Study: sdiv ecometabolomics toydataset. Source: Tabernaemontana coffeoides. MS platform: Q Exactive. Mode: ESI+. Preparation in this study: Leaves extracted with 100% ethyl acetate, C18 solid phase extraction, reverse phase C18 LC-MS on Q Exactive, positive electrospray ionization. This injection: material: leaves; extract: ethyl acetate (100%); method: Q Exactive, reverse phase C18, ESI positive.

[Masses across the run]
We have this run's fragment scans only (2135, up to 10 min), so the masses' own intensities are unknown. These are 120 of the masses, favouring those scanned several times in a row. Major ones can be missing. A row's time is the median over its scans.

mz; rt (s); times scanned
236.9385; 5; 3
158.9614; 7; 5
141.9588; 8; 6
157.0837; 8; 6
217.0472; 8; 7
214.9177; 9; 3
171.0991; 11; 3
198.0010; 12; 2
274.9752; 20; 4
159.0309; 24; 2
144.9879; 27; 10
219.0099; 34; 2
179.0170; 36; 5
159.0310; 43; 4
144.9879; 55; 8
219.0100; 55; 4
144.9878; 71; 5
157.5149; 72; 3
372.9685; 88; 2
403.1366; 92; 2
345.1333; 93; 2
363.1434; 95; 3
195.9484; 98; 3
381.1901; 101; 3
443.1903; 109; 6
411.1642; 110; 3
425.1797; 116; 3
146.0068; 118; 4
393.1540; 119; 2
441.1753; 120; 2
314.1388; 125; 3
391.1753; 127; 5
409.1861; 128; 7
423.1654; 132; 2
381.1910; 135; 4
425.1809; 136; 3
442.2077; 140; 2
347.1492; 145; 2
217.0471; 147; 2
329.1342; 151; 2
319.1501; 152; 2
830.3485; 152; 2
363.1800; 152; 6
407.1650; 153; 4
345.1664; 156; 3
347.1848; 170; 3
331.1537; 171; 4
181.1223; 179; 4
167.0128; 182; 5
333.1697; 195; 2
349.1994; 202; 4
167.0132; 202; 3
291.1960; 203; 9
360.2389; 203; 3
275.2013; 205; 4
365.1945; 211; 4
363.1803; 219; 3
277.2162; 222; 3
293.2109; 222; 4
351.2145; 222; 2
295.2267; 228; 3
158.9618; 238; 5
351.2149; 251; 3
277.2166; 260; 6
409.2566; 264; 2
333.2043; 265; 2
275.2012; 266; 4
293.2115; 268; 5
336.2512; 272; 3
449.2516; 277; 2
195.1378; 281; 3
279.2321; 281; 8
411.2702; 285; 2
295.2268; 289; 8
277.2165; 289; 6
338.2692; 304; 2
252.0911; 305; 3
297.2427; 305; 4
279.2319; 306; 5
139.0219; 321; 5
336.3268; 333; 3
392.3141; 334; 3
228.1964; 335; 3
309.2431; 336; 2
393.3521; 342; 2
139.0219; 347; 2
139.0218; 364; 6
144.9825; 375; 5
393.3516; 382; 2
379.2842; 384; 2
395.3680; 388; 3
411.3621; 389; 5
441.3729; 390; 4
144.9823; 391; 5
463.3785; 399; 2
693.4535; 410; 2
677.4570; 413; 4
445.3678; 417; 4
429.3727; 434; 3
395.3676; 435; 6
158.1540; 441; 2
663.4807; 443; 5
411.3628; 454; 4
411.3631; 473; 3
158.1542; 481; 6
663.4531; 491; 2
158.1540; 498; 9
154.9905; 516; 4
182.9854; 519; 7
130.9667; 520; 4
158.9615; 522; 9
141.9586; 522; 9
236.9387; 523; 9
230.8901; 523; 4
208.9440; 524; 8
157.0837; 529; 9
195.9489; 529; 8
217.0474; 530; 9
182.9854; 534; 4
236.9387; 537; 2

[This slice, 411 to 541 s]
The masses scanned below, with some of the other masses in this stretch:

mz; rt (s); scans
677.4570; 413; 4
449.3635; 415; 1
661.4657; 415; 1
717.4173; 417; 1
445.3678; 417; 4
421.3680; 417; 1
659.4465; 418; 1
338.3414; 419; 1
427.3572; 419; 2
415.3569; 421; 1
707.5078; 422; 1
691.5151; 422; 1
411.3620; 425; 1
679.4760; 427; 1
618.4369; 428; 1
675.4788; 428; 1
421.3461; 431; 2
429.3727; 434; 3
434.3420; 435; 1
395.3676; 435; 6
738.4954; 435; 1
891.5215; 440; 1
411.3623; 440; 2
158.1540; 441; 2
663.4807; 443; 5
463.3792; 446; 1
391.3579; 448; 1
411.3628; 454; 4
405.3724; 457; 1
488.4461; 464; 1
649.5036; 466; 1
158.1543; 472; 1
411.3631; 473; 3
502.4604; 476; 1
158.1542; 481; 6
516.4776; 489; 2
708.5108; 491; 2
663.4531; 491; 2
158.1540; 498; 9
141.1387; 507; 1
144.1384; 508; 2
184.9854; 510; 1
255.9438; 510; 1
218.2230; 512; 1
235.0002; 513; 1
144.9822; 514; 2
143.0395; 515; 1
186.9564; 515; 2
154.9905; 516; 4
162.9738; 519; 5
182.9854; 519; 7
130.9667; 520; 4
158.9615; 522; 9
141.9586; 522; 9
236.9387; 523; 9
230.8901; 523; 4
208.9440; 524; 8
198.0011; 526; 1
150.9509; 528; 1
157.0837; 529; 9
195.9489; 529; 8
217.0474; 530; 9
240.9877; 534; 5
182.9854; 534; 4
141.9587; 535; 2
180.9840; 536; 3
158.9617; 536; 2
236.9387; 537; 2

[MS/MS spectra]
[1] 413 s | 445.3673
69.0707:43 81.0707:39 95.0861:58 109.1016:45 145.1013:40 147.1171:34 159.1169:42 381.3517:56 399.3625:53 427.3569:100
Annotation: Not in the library, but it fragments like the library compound (CC(C)CCCC(C)C1CCC2C3CC4OC45CC(O)CCC5(C)C3CCC12C) offset by +42.0106 = +C2H2O. Formula C29H48O3, [M+H]+. The link is tentative.
Peaks: 69.0707: C5H9+; 81.0707: C6H9+; 95.0861: C7H11+; 109.1016: C8H13+; 145.1013: C11H13+; 147.1171: C11H15+; 159.1169: C12H15+; 427.3569: C29H47O2+ (loss of H2O)

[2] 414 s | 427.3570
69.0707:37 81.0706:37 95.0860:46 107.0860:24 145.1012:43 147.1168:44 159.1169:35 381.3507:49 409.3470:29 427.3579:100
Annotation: Elutes with scan 1, and the two masses fit one molecule, C29H48O3, as [M+H]+ there and [M+H-H2O]+ here. So this ion is probably C29H47O2+.
Peaks: 69.0707: C5H9+; 81.0706: C6H9+; 95.0860: C7H11+; 107.0860: C8H11+; 145.1012: C11H13+; 147.1168: C11H15+; 159.1169: C12H15+; 381.3507: C28H45+ (loss of CH2O2); 409.3470: C29H45O+ (loss of H2O); 427.3579: C29H47O2+ precursor

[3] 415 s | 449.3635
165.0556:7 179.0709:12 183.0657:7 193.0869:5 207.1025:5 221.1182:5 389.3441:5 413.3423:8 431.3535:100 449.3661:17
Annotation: Ion formula C28H49O4+; adduct and structure open. (p = 0.98).
Possible structures for C28H48O4 [M+H]+ (probability): CC(=O)C1(O)C(C)=C(C)C(=O)C12CCC(CCCC(C)CCCC(C)CCCC(C)C)O2, p=11%; CCCCCCCCCCCCCCCCCCCCCc1cc(O)cc(O)c1C(=O)O (in silico), p=4%; none of these, p=85%
Peaks: 165.0556: C9H9O3+; 179.0709: C10H11O3+; 183.0657: C9H11O4+; 193.0869: C11H13O3+; 207.1025: C12H15O3+; 221.1182: C13H17O3+; 389.3441: C26H45O2+ (loss of C2H4O2); 413.3423: C28H45O2+ (loss of 2 H2O); 431.3535: C28H47O3+ (loss of H2O); 449.3661: C28H49O4+ precursor

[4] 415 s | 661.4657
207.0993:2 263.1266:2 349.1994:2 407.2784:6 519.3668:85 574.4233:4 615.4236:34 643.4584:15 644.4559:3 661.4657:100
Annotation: Likely formula C37H66O8 ([M+Na]+, ion C37H66NaO8+). (p = 0.94). Likely class: Fatty Acyls.
Possible structures for C37H66O8 [M+Na]+ (probability): CCCCCCCCCCCCCCCC(=O)OCC(O)COC(=O)CC=CCC1C(O)CC(O)C1C=CC(O)CCCCC, p=10%; Bullatalicin, CCCCCCCCCCC(O)C1CCC(C(O)CCC(O)C2CCC(CCCCCCCC(O)CC3=CC(C)OC3=O)O2)O1, p=7%; CCCCCCCCCCCCCCCC(=O)OC(CO)COC(=O)CC=CCC1C(O)CC(O)C1C=CC(O)CCCCC, p=5%; none of these, p=78%
Peaks: 615.4236: C35H60NaO7+ (loss of C2H6O); 643.4584: C37H64NaO7+ (loss of H2O); 661.4657: C37H66NaO8+ precursor

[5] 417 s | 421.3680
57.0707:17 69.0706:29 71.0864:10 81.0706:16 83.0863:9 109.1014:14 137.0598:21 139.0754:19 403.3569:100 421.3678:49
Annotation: Ion formula C27H49O3+; adduct and structure open. (p = 0.99).
Peaks: 57.0707: C4H9+; 69.0706: C5H9+; 71.0864: C5H11+; 81.0706: C6H9+; 83.0863: C6H11+; 109.1014: C8H13+; 137.0598: C8H9O2+; 139.0754: C8H11O2+; 403.3569: C27H47O2+ (loss of H2O); 421.3678: C27H49O3+ precursor

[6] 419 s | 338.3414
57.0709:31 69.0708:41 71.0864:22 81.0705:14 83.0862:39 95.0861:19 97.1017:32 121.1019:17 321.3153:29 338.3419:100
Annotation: Lipid FA 22:1 amide (C22H43NO, [M+H]+), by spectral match. Class: fatty acid amide.
Peaks: 57.0709: C4H9+; 69.0708: C5H9+; 71.0864: C5H11+; 81.0705: C6H9+; 83.0862: C6H11+; 95.0861: C7H11+; 97.1017: C7H13+; 121.1019: C9H13+; 321.3153: C22H41O+ (loss of NH3); 338.3419: C22H44NO+ precursor

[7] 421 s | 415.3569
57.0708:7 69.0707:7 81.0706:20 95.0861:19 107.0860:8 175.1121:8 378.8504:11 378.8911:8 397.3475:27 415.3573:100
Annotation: Likely formula C28H46O2 ([M+H]+, ion C28H47O2+). (p = 0.80). Likely class: Steroids and steroid derivatives.
Possible structures for C28H46O2 [M+H]+ (probability): CC(CCCC(C)(C)C)C1CCC2C3C(=O)C=C4CC(O)CCC4(C)C3CCC12C, p=6%; CC(C)C(C)CCC(C)C1CCC2C3C(C=O)=C4CC(O)CCC4(C)C3CCC12C, p=6%; CCC(CCCC1CCC2C3C(=O)C=C4CC(O)CCC4(C)C3CCC12C)C(C)C, p=5%; CC(C)CCCC(C)C1CCC2C3C(=O)C(=CO)C4CCCCC4(C)C3CCC12C, p=4%; none of these, p=79%
Peaks: 57.0708: C4H9+; 69.0707: C5H9+; 81.0706: C6H9+; 95.0861: C7H11+; 107.0860: C8H11+; 175.1121: C12H15O+; 397.3475: C28H45O+ (loss of H2O); 415.3573: C28H47O2+ precursor

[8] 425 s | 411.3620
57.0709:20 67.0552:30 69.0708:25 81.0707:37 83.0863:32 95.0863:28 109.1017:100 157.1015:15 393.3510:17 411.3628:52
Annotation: Ion formula C29H47O+; adduct and structure open. (p = 1.00). Likely class: Steroids and steroid derivatives.
Possible structures for C29H46O [M+H]+ (probability): 4,4-Dimethylcholesta-8,14,24-trienol, CC(C)=CCCC(C)C1CC=C2C3=C(CCC21C)C1(C)CCC(O)C(C)(C)C1CC3, p=12%; none of these, p=88%
Peaks: 57.0709: C4H9+; 67.0552: C5H7+; 69.0708: C5H9+; 81.0707: C6H9+; 83.0863: C6H11+; 95.0863: C7H11+; 109.1017: C8H13+; 157.1015: C12H13+; 393.3510: C29H45+ (loss of H2O); 411.3628: C29H47O+ precursor

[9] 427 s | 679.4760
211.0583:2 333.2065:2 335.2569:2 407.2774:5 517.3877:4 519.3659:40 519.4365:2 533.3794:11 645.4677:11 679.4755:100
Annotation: Likely formula C37H68O9 ([M+Na]+, ion C37H68NaO9+). A better scan would help confirm this. (p = 0.91).
Peaks: 211.0583: C8H12NaO5+; 517.3877: C30H54NaO5+; 519.3659: C29H52NaO6+; 519.4365: C31H60NaO4+; 533.3794: C30H54NaO6+; 679.4755: C37H68NaO9+ precursor

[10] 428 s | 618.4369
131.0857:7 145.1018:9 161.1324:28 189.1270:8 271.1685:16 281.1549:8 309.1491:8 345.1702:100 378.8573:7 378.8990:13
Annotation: Small ions: 145.1018 C11H13+. Formula candidates: C36H60NO7+ 0.31.

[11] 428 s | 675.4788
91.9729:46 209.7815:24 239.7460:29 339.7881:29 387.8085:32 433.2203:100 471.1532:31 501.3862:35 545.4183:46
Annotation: Best ion formula, uncertain: C38H68NaO8+. This ion alone may not settle the call.

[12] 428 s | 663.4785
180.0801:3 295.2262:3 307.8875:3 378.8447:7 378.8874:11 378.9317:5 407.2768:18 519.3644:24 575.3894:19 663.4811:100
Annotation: Best ion formula, uncertain: C37H68NaO8+. A better scan would help confirm this. (p = 0.72).
Possible structures for C37H68O8 [M+Na]+ (probability): CCCCC(CC)C(=O)OCC(COC(=O)C(CC)CCCC)(COC(=O)C(CC)CCCC)COC(=O)C(CC)CCCC, p=11%; [3-octanoyloxy-2,2-bis(octanoyloxymethyl)propyl] octanoate, CCCCCCCC(=O)OCC(COC(=O)CCCCCCC)(COC(=O)CCCCCCC)COC(=O)CCCCCCC, p=11%; 6,16,22,32-tetrahydroxyheptatriacontane-8,14,24,30-tetrone, CCCCCC(O)CC(=O)CCCCCC(=O)CC(O)CCCCCC(O)CC(=O)CCCCCC(=O)CC(O)CCCCC, p=4%; CC(C)CCCCC(=O)OCC(COC(=O)CCCCC(C)C)(COC(=O)CCCCC(C)C)COC(=O)CCCCC(C)C, p=3%; none of these, p=71%
Peaks: 407.2768: C22H40NaO5+; 519.3644: C29H52NaO6+; 575.3894: C32H56NaO7+ (loss of C5H12O); 663.4811: C37H68NaO8+ precursor

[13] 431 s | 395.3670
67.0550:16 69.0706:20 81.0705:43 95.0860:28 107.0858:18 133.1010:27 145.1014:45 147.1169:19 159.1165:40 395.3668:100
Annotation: Likely formula C29H50O2 ([M+H-2H2O]+, ion C29H47+). (p = 0.85). Likely class: Steroids and steroid derivatives.
Peaks: 67.0550: C5H7+; 69.0706: C5H9+; 81.0705: C6H9+; 95.0860: C7H11+; 107.0858: C8H11+; 133.1010: C10H13+; 145.1014: C11H13+; 147.1169: C11H15+; 159.1165: C12H15+; 395.3668: C29H47+ precursor

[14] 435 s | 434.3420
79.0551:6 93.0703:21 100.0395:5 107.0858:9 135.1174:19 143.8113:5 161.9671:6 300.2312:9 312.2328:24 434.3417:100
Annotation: Formula candidates: C30H44NO+ 0.79. If right, neutral C30H43NO, [M+H]+. If C30H44NO+: peaks explained: 312.2328 C21H30NO+, 300.2312 C20H30NO+, 135.1174 C10H15+, 107.0858 C8H11+, 93.0703 C7H9+, 79.0551 C6H7+.

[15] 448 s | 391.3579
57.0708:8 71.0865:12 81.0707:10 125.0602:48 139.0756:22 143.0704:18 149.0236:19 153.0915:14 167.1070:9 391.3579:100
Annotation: Best ion formula, uncertain: C26H47O2+. (p = 0.74).
Peaks: 57.0708: C4H9+; 71.0865: C5H11+; 81.0707: C6H9+; 125.0602: C7H9O2+; 139.0756: C8H11O2+; 153.0915: C9H13O2+; 167.1070: C10H15O2+; 391.3579: C26H47O2+ precursor

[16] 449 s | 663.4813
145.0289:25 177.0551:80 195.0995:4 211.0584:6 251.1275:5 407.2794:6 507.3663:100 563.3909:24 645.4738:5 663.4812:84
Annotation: Formula candidates: C37H68NaO8+ 0.36.

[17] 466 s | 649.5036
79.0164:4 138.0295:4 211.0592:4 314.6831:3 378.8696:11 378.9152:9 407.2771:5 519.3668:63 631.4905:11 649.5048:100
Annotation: Best ion formula, uncertain: C37H70NaO7+.
Peaks: 79.0164: C3H4NaO+; 407.2771: C22H40NaO5+; 519.3668: C29H52NaO6+; 631.4905: C37H68NaO6+ (loss of H2O); 649.5048: C37H70NaO7+ precursor

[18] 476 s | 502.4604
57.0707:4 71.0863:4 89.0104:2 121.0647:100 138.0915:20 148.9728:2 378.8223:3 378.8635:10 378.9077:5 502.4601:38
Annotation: [M+H]+ of C33H59NO2; a weak lead is N-[2-(4-hydroxyphenyl)ethyl]pentacosanamide, CCCCCCCCCCCCCCCCCCCCCCCCC(=O)NCCc1ccc(O)cc1 or something close to it. (p = 0.50). Likely class: Phenols.
Peaks: 57.0707: C4H9+; 71.0863: C5H11+; 121.0647: C8H9O+; 138.0915: C8H12NO+; 502.4601: C33H60NO2+ precursor

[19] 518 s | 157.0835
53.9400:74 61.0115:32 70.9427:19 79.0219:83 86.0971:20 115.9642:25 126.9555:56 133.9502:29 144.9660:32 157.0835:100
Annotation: Not annotated.

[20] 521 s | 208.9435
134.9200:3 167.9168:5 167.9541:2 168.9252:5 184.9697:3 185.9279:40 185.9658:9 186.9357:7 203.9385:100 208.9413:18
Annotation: Likely inorganic or metal-containing ion. (p = 0.80)

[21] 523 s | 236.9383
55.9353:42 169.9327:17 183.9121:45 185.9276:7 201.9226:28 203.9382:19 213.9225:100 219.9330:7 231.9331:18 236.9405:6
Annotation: Likely inorganic or metal-containing ion. (p = 0.80)

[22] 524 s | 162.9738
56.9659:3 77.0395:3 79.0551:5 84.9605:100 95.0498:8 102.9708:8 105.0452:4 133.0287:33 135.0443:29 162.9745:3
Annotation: Probably not a sample metabolite as such: calcium adduct ion, CaC3H7O3S+. (p = 0.60)

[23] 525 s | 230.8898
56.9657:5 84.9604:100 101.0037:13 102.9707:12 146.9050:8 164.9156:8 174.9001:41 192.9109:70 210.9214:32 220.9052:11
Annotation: Likely inorganic or metal-containing ion. (p = 0.80)

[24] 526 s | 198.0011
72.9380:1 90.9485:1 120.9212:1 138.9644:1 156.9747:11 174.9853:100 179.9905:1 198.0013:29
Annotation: Likely inorganic or metal-containing ion. (p = 0.80)

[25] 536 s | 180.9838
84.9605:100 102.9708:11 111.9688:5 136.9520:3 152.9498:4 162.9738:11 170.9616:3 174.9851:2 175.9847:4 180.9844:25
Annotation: Likely inorganic or metal-containing ion. (p = 0.80)

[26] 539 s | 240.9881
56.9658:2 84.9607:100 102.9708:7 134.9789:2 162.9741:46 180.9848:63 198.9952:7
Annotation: Likely inorganic or metal-containing ion. (p = 0.80)

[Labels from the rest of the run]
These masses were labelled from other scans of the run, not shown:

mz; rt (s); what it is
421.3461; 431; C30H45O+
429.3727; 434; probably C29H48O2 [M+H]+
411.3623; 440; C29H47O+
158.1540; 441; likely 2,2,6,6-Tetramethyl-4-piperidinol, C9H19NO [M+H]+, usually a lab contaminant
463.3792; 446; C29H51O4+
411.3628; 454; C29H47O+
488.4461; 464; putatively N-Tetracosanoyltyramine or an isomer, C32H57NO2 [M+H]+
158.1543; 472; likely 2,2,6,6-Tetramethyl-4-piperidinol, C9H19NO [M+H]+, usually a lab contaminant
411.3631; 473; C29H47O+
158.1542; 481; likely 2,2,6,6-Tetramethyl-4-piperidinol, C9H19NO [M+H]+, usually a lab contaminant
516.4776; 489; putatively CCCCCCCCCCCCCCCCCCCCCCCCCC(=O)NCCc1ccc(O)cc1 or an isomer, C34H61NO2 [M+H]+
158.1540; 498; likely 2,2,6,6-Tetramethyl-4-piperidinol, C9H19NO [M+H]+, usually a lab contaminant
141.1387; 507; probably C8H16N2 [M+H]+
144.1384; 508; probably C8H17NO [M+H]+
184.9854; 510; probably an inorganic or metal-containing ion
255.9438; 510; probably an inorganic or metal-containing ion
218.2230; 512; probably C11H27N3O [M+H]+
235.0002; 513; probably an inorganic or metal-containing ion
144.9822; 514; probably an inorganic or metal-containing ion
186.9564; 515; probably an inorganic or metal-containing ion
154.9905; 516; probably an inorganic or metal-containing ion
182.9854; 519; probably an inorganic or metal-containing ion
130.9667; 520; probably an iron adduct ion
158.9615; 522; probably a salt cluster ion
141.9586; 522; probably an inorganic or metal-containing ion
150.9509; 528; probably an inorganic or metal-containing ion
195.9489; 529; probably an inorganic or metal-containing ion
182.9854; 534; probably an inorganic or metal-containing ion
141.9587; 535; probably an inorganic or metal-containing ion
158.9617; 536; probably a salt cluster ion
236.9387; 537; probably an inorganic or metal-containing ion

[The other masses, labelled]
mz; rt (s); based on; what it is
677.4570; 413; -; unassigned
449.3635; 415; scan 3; C28H49O4+
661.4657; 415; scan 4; probably C37H66O8 [M+Na]+
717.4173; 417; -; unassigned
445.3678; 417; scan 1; probably C29H48O3 [M+H]+
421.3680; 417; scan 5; C27H49O3+
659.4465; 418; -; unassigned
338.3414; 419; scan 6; putatively FA 22:1 amide, C22H43NO [M+H]+, usually a lab contaminant
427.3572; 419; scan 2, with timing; probably [M+H-H2O]+ of the molecule that gives 445.3678 (C29H48O3)
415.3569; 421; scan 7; probably C28H46O2 [M+H]+
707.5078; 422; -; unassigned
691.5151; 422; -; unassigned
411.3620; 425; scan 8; C29H47O+
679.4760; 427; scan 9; probably C37H68O9 [M+Na]+
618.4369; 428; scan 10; unassigned
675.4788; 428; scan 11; tentatively C38H68NaO8+
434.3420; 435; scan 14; unassigned
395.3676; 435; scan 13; probably C29H50O2 [M+H-2H2O]+
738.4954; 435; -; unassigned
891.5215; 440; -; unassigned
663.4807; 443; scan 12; tentatively C37H68NaO8+
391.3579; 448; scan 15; tentatively C26H47O2+
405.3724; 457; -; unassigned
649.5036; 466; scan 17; tentatively C37H70NaO7+
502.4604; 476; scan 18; tentatively N-[2-(4-hydroxyphenyl)ethyl]pentacosanamide or an isomer, C33H59NO2 [M+H]+
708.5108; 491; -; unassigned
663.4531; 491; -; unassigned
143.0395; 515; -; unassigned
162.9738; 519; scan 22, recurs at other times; probably a calcium adduct ion (perhaps background, or a peak's tail)
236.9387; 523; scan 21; probably an inorganic or metal-containing ion
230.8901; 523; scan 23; probably an inorganic or metal-containing ion
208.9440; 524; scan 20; probably an inorganic or metal-containing ion
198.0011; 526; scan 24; probably an inorganic or metal-containing ion
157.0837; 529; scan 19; unassigned
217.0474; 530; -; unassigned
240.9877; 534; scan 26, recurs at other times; probably an inorganic or metal-containing ion (perhaps background, or a peak's tail)
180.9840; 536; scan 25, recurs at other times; probably an inorganic or metal-containing ion (perhaps background, or a peak's tail)

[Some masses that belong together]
- At 417 s, 2 masses probably come from one molecule, C29H48O3: 445.3678 [M+H]+ and 427.3572 [M+H-H2O]+.